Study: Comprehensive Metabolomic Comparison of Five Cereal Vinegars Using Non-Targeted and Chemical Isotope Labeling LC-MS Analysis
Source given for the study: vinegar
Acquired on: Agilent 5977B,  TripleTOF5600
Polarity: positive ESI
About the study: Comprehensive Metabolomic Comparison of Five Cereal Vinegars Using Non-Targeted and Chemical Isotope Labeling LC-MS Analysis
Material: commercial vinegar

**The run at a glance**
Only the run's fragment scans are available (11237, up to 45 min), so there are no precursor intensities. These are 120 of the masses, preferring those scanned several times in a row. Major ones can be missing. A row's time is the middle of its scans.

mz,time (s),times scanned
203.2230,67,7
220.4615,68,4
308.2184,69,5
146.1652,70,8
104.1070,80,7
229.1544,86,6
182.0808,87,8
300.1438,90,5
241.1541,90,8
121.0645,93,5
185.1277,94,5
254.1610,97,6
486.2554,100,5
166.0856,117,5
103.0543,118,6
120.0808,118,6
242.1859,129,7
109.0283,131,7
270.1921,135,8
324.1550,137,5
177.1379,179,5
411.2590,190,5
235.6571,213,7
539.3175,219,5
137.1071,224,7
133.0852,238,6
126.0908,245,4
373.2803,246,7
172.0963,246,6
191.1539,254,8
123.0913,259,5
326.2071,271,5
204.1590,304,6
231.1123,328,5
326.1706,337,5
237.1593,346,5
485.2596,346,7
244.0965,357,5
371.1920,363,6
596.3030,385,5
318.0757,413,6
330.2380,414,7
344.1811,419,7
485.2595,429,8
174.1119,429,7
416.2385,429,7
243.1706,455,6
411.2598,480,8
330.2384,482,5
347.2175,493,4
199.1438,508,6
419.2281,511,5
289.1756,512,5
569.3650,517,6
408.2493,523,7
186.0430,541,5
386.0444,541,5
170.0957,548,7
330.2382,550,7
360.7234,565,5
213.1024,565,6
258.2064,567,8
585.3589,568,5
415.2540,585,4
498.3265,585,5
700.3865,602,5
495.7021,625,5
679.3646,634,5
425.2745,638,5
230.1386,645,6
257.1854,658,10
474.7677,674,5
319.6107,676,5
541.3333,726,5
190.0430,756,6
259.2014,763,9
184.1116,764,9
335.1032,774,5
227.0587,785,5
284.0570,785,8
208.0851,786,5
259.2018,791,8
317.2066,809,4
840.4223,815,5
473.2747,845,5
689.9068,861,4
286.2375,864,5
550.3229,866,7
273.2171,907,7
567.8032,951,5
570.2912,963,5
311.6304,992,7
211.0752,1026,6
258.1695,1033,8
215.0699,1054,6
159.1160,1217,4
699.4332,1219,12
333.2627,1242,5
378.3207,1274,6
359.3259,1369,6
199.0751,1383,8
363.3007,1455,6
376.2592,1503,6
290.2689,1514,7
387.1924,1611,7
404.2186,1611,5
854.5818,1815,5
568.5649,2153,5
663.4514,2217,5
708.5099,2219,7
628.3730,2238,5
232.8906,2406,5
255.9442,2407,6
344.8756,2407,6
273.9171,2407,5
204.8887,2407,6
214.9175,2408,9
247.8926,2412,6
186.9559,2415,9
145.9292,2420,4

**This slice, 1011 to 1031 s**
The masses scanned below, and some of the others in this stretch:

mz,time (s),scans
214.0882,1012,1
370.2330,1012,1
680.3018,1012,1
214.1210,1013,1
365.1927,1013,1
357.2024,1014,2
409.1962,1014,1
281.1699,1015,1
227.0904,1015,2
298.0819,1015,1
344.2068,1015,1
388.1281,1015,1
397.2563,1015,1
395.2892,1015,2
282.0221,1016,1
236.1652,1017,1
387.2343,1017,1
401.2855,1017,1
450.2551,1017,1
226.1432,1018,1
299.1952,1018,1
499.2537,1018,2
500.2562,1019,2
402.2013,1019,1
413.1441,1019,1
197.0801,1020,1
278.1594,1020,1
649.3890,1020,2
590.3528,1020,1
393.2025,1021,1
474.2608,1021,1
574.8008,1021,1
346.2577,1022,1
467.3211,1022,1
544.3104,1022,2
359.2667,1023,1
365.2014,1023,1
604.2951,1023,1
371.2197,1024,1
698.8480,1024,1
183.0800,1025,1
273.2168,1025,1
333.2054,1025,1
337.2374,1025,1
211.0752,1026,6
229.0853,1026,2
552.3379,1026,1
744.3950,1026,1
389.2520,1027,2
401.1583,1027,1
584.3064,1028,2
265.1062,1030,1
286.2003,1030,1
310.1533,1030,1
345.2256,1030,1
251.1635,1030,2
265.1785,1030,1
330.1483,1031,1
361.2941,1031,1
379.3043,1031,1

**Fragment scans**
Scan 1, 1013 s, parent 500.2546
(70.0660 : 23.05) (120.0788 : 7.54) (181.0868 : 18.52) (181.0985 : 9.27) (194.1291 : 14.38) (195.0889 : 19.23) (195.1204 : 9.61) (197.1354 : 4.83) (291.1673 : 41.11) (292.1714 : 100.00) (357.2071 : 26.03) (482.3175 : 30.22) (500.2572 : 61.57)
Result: Tentative composition C26H35N4O6+. What was isolated is the M+1 isotope of that ion.

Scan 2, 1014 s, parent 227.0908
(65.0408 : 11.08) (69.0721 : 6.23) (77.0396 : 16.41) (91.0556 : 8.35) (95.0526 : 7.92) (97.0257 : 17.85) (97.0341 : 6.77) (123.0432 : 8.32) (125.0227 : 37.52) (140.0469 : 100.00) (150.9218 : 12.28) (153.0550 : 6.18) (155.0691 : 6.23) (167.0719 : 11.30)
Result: C11H15O5+; most likely C11H14O5 as [M+H]+. No structure assigned.
Chance of each structure for C11H14O5 [M+H]+: ethyl 4-hydroxy-3,5-dimethoxybenzoate, CCOC(=O)c1cc(OC)c(O)c(OC)c1, p=0.13; COc1cc(C(=O)CCO)cc(OC)c1O, p=0.06; something else, p=0.81
Peak formulas, by exact mass: 77.0396: C6H5+; 123.0432: C7H7O2+; 125.0227: C6H5O3+; 140.0469: C7H8O3+•; 153.0550: C8H9O3+

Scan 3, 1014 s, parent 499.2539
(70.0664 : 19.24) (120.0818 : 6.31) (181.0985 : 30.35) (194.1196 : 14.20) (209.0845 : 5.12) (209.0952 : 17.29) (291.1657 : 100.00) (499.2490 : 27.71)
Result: C26H35N4O6+; most likely C26H34N4O6 as [M+H]+. No structure assigned.
Chance of each structure for C26H34N4O6 [M+H]+: CCOC(=O)C(Cc1ccccc1)NC(=O)C1CCCN1C(=O)C1CCCN1C(=O)C1CCC(=O)N1 (in silico), p=0.10; something else, p=0.90
Peak formulas, by exact mass: 120.0818: C8H10N+; 181.0985: C9H13N2O2+; 291.1657: C11H23N4O5+

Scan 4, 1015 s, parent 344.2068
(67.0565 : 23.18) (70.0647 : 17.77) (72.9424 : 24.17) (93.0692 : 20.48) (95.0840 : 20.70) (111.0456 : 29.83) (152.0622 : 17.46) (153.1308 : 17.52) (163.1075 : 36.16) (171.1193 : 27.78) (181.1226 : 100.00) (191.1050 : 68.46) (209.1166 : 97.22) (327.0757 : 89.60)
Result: By mass alone: 163.1075 C6H15N2O3+, 70.0647 C4H8N+. Formula: undetermined. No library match.

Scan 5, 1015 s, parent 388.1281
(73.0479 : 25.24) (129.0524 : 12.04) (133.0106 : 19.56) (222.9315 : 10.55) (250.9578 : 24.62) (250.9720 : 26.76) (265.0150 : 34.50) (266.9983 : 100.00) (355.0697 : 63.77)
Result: Likely siloxane background ion.

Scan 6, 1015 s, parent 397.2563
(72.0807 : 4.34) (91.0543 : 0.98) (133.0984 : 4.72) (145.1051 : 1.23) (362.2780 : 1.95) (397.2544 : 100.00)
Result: By mass alone: 91.0543 C7H7+, 72.0807 C4H10N+. Formula: undetermined. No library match.

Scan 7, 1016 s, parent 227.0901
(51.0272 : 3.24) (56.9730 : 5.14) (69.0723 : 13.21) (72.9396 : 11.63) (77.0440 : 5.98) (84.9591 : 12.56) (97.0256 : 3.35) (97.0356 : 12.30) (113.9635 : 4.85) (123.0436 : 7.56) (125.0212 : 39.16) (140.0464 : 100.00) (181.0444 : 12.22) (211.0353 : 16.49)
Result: The ion is C11H15O5+. This scan alone may not settle the call. Much of the strong signal is not assigned to this ion.

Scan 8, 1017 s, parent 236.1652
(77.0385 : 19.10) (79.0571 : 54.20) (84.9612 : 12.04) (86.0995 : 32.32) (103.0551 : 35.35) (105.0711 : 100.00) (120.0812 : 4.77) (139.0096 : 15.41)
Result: The ion is C14H22NO2+.
Peak formulas, by exact mass: 77.0385: C6H5+; 103.0551: C8H7+; 105.0711: C8H9+; 120.0812: C8H10N+

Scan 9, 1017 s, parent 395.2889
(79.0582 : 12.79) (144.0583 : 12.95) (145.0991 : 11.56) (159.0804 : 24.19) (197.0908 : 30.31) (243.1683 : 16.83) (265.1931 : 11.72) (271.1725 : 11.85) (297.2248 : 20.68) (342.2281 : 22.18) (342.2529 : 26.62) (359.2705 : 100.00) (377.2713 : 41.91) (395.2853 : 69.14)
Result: Mass differences fit 2 H2O to 359.2705. Formula: undetermined. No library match.

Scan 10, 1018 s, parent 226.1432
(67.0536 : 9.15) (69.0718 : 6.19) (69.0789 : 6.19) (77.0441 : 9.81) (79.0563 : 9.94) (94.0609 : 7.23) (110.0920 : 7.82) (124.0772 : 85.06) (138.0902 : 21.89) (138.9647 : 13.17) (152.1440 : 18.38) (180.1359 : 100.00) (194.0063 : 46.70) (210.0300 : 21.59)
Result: Tentative composition C12H20NO3+. This spectrum alone may not be enough to confirm it. Much of the strong signal is not assigned to this ion.

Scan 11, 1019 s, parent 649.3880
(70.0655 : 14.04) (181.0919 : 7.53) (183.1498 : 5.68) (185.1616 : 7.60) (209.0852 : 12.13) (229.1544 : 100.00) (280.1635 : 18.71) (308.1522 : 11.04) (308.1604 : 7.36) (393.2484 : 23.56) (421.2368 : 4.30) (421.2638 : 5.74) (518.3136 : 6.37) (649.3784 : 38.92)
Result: C32H53N6O8+; most likely C32H52N6O8 as [M+H]+. No structure assigned. Class: Polypeptides.
Peak formulas, by exact mass: 70.0655: C4H8N+; 183.1498: C10H19N2O+; 209.0852: C14H11NO+•; 229.1544: C11H21N2O3+; 308.1522: C17H18N5O+; 308.1604: C15H22N3O4+; 421.2368: C22H33N2O6+; 421.2638: C18H37N4O7+

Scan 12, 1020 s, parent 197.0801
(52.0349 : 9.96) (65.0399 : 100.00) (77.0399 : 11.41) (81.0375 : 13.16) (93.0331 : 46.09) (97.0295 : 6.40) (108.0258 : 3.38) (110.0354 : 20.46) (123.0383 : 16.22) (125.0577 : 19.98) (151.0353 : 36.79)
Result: The ion is C10H13O4+. This scan alone may not settle the call.

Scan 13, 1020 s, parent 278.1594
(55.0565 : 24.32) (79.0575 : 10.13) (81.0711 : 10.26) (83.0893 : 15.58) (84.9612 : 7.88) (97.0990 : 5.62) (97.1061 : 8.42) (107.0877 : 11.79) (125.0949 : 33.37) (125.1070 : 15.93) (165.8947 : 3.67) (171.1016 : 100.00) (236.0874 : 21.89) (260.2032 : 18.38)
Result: By mass alone: 125.1070 C7H13N2+, 81.0711 C6H9+. Formula: undetermined. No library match.

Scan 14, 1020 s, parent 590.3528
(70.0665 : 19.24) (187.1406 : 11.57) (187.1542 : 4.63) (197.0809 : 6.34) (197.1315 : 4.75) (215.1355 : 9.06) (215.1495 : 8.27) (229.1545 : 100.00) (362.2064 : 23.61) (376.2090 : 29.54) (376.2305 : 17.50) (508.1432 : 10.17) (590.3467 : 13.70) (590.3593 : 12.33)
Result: C30H48N5O7+; most likely C30H47N5O7 as [M+H]+. No structure assigned. Class: Polypeptides. This scan alone may not settle the call.
Peak formulas, by exact mass: 197.0809: C10H13O4+; 197.1315: C15H17+; 215.1495: C9H19N4O2+; 229.1545: C11H21N2O3+; 376.2090: C16H30N3O7+; 590.3593: C30H48N5O7+ (precursor)

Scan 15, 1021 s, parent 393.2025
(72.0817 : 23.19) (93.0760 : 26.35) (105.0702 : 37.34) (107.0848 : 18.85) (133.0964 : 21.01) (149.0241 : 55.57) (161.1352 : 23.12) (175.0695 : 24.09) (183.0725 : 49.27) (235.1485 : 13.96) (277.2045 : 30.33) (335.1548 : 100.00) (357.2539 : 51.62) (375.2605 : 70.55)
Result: By mass alone: 133.0964 C5H13N2O2+, 105.0702 C8H9+, 72.0817 C4H10N+. Formula: undetermined. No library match.

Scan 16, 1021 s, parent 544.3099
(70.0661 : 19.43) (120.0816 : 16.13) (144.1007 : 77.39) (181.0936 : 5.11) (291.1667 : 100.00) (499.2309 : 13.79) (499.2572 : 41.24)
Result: By mass alone: 120.0816 C8H10N+, 70.0661 C4H8N+. Formula: undetermined. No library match.

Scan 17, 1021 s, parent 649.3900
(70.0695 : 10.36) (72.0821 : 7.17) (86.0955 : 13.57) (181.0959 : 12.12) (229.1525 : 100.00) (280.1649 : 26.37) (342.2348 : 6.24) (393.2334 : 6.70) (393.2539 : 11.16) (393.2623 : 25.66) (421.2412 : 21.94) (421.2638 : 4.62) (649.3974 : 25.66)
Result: C32H53N6O8+; most likely C32H52N6O8 as [M+H]+. No structure assigned. Class: Polypeptides.
Peak formulas, by exact mass: 86.0955: C5H12N+; 280.1649: C14H22N3O3+; 342.2348: C12H32N5O6+; 393.2334: C16H33N4O7+; 393.2539: C25H33N2O2+; 421.2412: C16H33N6O7+; 421.2638: C18H37N4O7+; 649.3974: C32H53N6O8+ (precursor)

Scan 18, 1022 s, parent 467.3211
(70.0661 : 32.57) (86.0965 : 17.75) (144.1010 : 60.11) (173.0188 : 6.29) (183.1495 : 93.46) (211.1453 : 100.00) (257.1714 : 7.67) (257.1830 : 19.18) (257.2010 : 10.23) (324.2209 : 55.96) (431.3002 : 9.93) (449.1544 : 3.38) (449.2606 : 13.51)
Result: C24H43N4O5+; most likely C24H42N4O5 as [M+H]+. No structure assigned.
Peak formulas, by exact mass: 70.0661: C4H8N+; 86.0965: C5H12N+; 173.0188: C5H5N2O5+; 183.1495: C10H19N2O+; 211.1453: C11H19N2O2+; 257.2010: C17H25N2+; 324.2209: C21H28N2O+•; 431.3002: C24H39N4O3+

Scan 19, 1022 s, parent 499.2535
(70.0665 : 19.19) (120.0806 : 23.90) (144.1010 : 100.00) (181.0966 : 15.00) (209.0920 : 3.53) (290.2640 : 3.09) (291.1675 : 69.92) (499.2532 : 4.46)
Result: C26H35N4O6+; most likely C26H34N4O6 as [M+H]+. No structure assigned.
Chance of each structure for C26H34N4O6 [M+H]+: CCOC(=O)C1CCCN1C(=O)C(Cc1ccccc1)NC(=O)C1CCCN1C(=O)C1CCC(=O)N1 (in silico), p=0.13; something else, p=0.87
Peak formulas, by exact mass: 120.0806: C8H10N+; 181.0966: C9H13N2O2+; 291.1675: C11H23N4O5+; 499.2532: C26H35N4O6+ (precursor)

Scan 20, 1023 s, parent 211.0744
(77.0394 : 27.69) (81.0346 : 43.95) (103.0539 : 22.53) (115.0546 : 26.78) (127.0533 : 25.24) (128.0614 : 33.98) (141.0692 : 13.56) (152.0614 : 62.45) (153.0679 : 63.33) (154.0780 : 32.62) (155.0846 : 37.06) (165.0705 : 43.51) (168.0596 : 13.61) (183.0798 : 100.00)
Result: The ion is C14H11O2+.
Peak formulas, by exact mass: 77.0394: C6H5+; 81.0346: C5H5O+; 103.0539: C8H7+; 115.0546: C9H7+; 128.0614: C10H8+•; 141.0692: C11H9+; 152.0614: C12H8+•; 154.0780: C12H10+•; 165.0705: C13H9+; 183.0798: C13H11O+

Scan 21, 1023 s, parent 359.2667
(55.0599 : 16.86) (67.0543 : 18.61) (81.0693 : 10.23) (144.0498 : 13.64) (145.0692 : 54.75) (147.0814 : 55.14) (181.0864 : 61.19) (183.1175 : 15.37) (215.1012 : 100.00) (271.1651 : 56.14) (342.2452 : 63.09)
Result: Tentative composition C22H35N2O2+. Another ion of the same compound would help confirm this.

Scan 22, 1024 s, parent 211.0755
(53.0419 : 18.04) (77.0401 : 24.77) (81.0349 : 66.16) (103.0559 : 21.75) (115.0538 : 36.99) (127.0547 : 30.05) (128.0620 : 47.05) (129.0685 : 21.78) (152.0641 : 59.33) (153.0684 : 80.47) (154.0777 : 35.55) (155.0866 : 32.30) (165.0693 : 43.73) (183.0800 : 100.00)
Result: The ion is C14H11O2+.
Peak formulas, by exact mass: 115.0538: C9H7+; 127.0547: C10H7+; 128.0620: C10H8+•; 154.0777: C12H10+•; 155.0866: C12H11+; 165.0693: C13H9+; 183.0800: C13H11O+

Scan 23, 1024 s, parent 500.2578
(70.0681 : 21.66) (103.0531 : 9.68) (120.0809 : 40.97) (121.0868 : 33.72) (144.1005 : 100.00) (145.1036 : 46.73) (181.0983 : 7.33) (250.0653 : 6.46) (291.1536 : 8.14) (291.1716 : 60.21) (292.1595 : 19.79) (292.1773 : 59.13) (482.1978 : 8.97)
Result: C26H35N4O6+; most likely C26H34N4O6 as [M+H]+. No structure assigned. What was isolated is the M+1 isotope of that ion.

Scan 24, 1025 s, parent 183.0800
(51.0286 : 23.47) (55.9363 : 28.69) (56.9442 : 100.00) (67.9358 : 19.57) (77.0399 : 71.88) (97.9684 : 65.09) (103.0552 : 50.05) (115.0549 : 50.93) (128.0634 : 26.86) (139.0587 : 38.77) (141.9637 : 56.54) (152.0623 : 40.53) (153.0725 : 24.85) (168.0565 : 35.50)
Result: Tentative composition C13H11O+. This scan alone may not settle the call. Much of the strong signal is not assigned to this ion.

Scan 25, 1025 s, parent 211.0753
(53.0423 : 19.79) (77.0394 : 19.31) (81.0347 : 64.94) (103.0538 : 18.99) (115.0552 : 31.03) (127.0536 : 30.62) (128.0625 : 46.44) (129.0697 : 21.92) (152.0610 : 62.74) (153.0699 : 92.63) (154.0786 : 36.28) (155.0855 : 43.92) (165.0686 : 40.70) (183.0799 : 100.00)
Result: The ion is C14H11O2+.
Peak formulas, by exact mass: 77.0394: C6H5+; 81.0347: C5H5O+; 103.0538: C8H7+; 115.0552: C9H7+; 127.0536: C10H7+; 128.0625: C10H8+•; 129.0697: C10H9+; 153.0699: C12H9+; 154.0786: C12H10+•; 155.0855: C12H11+; 183.0799: C13H11O+

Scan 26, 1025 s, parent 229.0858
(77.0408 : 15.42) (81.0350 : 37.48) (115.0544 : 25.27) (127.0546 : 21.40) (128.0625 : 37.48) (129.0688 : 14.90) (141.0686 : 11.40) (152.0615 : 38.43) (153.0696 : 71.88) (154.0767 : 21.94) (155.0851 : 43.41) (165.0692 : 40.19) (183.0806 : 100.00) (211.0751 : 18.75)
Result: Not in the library, but it fragments like O-desmethyl-naproxen (CC(C(=O)O)c1ccc2cc(O)ccc2c1) offset by +12.0000 = +C. 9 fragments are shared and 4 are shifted. Likely C14H12O3, observed as [M+H]+. Treat the relationship as a lead only.
Peak formulas, by exact mass: 115.0544: C9H7+; 127.0546: C10H7+; 128.0625: C10H8+•; 152.0615: C12H8+•; 153.0696: C12H9+; 155.0851: C12H11+; 165.0692: C13H9+; 183.0806: C13H11O+

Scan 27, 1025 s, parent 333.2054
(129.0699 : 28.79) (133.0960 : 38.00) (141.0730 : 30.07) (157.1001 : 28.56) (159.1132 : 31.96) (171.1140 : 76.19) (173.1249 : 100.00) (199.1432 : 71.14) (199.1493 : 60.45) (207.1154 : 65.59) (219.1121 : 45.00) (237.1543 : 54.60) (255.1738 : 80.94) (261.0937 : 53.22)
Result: By mass alone: 129.0699 C10H9+. Formula: undetermined. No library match.

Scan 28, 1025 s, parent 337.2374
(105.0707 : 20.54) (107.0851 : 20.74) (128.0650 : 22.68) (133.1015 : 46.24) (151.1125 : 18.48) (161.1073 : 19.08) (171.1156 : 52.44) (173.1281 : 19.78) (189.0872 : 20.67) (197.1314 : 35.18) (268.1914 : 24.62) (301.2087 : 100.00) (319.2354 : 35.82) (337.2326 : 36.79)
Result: Tentative composition C20H33O4+. Much of the strong signal is not assigned to this ion.

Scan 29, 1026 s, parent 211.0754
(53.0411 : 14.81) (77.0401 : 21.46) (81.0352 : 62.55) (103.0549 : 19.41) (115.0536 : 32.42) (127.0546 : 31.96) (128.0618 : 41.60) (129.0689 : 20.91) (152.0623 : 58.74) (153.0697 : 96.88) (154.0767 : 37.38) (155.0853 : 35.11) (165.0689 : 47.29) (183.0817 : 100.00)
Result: Appears at about the same time as scan 26, and the two masses fit one molecule, C14H12O3, as [M+H]+ there and [M+H-H2O]+ here. So this ion is probably C14H11O2+.
Peak formulas, by exact mass: 103.0549: C8H7+; 115.0536: C9H7+; 127.0546: C10H7+; 128.0618: C10H8+•; 152.0623: C12H8+•; 153.0697: C12H9+; 155.0853: C12H11+; 183.0817: C13H11O+

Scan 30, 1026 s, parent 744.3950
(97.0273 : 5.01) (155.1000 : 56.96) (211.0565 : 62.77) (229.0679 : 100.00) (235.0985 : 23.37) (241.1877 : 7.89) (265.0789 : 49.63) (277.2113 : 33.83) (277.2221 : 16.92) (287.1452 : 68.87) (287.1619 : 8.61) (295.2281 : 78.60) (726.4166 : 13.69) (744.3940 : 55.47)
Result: Level 4: C40H48F3N9O2 | [M+H]+.
Peak formulas, by exact mass: 155.1000: C5H13F2N2O+; 229.0679: C14H10FO2+; 277.2113: C9H25N8O2+; 295.2281: C16H28FN4+; 744.3940: C40H49F3N9O2+ (precursor)

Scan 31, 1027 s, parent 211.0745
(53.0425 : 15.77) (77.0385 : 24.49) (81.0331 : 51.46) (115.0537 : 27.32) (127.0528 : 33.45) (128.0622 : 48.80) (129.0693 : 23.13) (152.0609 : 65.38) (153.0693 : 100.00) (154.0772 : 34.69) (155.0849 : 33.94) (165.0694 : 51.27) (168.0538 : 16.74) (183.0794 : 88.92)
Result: Elutes with scan 26, and together they fit one molecule, C14H12O3, as [M+H]+ there and [M+H-H2O]+ here. So this ion is probably C14H11O2+.
Peak formulas, by exact mass: 77.0385: C6H5+; 81.0331: C5H5O+; 115.0537: C9H7+; 128.0622: C10H8+•; 129.0693: C10H9+; 153.0693: C12H9+; 154.0772: C12H10+•; 155.0849: C12H11+; 165.0694: C13H9+

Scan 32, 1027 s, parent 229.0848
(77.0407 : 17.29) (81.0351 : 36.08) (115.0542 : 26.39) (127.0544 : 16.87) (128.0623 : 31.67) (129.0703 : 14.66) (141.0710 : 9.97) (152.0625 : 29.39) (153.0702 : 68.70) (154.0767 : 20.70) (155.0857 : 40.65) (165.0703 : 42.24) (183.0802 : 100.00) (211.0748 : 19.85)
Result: C14H13O3+; most likely C14H12O3 as [M+H]+. No structure assigned.
Peak formulas, by exact mass: 115.0542: C9H7+; 127.0544: C10H7+; 128.0623: C10H8+•; 129.0703: C10H9+; 141.0710: C11H9+; 152.0625: C12H8+•; 153.0702: C12H9+; 155.0857: C12H11+; 165.0703: C13H9+; 183.0802: C13H11O+; 211.0748: C14H11O2+

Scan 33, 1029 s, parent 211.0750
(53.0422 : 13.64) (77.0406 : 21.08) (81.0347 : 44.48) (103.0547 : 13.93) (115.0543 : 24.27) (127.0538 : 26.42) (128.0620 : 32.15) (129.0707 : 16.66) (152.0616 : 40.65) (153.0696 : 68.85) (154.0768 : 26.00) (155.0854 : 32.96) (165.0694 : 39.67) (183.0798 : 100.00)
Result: Appears at about the same time as scan 26, and the two masses fit one molecule, C14H12O3, as [M+H]+ there and [M+H-H2O]+ here. So this ion is probably C14H11O2+.
Peak formulas, by exact mass: 81.0347: C5H5O+; 103.0547: C8H7+; 115.0543: C9H7+; 127.0538: C10H7+; 128.0620: C10H8+•; 129.0707: C10H9+; 152.0616: C12H8+•; 153.0696: C12H9+; 155.0854: C12H11+; 165.0694: C13H9+; 183.0798: C13H11O+

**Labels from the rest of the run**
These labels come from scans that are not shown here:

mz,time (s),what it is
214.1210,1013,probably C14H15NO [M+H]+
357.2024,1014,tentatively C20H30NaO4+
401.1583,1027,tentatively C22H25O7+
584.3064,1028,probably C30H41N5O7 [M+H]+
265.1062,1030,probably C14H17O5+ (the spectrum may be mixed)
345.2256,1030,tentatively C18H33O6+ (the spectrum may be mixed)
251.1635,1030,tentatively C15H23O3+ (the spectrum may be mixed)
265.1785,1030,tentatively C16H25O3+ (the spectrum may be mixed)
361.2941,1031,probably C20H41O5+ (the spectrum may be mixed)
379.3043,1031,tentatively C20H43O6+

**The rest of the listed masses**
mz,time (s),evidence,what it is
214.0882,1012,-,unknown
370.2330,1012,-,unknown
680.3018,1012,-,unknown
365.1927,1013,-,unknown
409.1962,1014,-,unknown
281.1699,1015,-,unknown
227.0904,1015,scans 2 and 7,probably C11H14O5 [M+H]+
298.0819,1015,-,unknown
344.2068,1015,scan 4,unknown
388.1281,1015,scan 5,probably a siloxane background ion
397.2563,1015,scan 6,unknown
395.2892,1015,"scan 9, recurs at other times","unknown (perhaps background, or a peak's tail)"
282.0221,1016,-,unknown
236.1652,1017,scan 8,C14H22NO2+
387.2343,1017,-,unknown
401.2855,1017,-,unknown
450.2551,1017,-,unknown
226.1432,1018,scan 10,tentatively C12H20NO3+ (the spectrum may be mixed)
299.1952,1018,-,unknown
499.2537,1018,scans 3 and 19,probably C26H34N4O6 [M+H]+
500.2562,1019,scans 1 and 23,perhaps an isotope peak of C26H35N4O6+
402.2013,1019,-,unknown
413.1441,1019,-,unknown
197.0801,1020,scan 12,probably C10H13O4+
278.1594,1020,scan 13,unknown
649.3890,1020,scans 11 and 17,probably C32H52N6O8 [M+H]+
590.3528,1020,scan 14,probably C30H47N5O7 [M+H]+
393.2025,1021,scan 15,unknown
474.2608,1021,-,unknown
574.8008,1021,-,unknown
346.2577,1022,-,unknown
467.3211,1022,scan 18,probably C24H42N4O5 [M+H]+
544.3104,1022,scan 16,unknown
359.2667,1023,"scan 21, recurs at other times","tentatively C22H35N2O2+ (perhaps background, or a peak's tail)"
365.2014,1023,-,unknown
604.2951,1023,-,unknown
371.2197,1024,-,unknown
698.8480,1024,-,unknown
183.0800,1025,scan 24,tentatively C13H11O+ (the spectrum may be mixed)
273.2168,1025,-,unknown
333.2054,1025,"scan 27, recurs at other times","unknown (perhaps background, or a peak's tail)"
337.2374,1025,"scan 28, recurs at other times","tentatively C20H33O4+ (the spectrum may be mixed) (perhaps background, or a peak's tail)"
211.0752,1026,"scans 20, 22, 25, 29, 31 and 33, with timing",probably [M+H-H2O]+ of the molecule that gives 229.0853 (C14H12O3)
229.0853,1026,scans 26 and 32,probably C14H12O3 [M+H]+
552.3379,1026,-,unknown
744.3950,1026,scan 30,probably C40H48F3N9O2 [M+H]+
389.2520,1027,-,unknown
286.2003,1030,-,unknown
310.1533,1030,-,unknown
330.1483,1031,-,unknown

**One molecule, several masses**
- At 1026 s, 2 masses probably come from one molecule, C14H12O3: 229.0853 [M+H]+ and 211.0752 [M+H-H2O]+.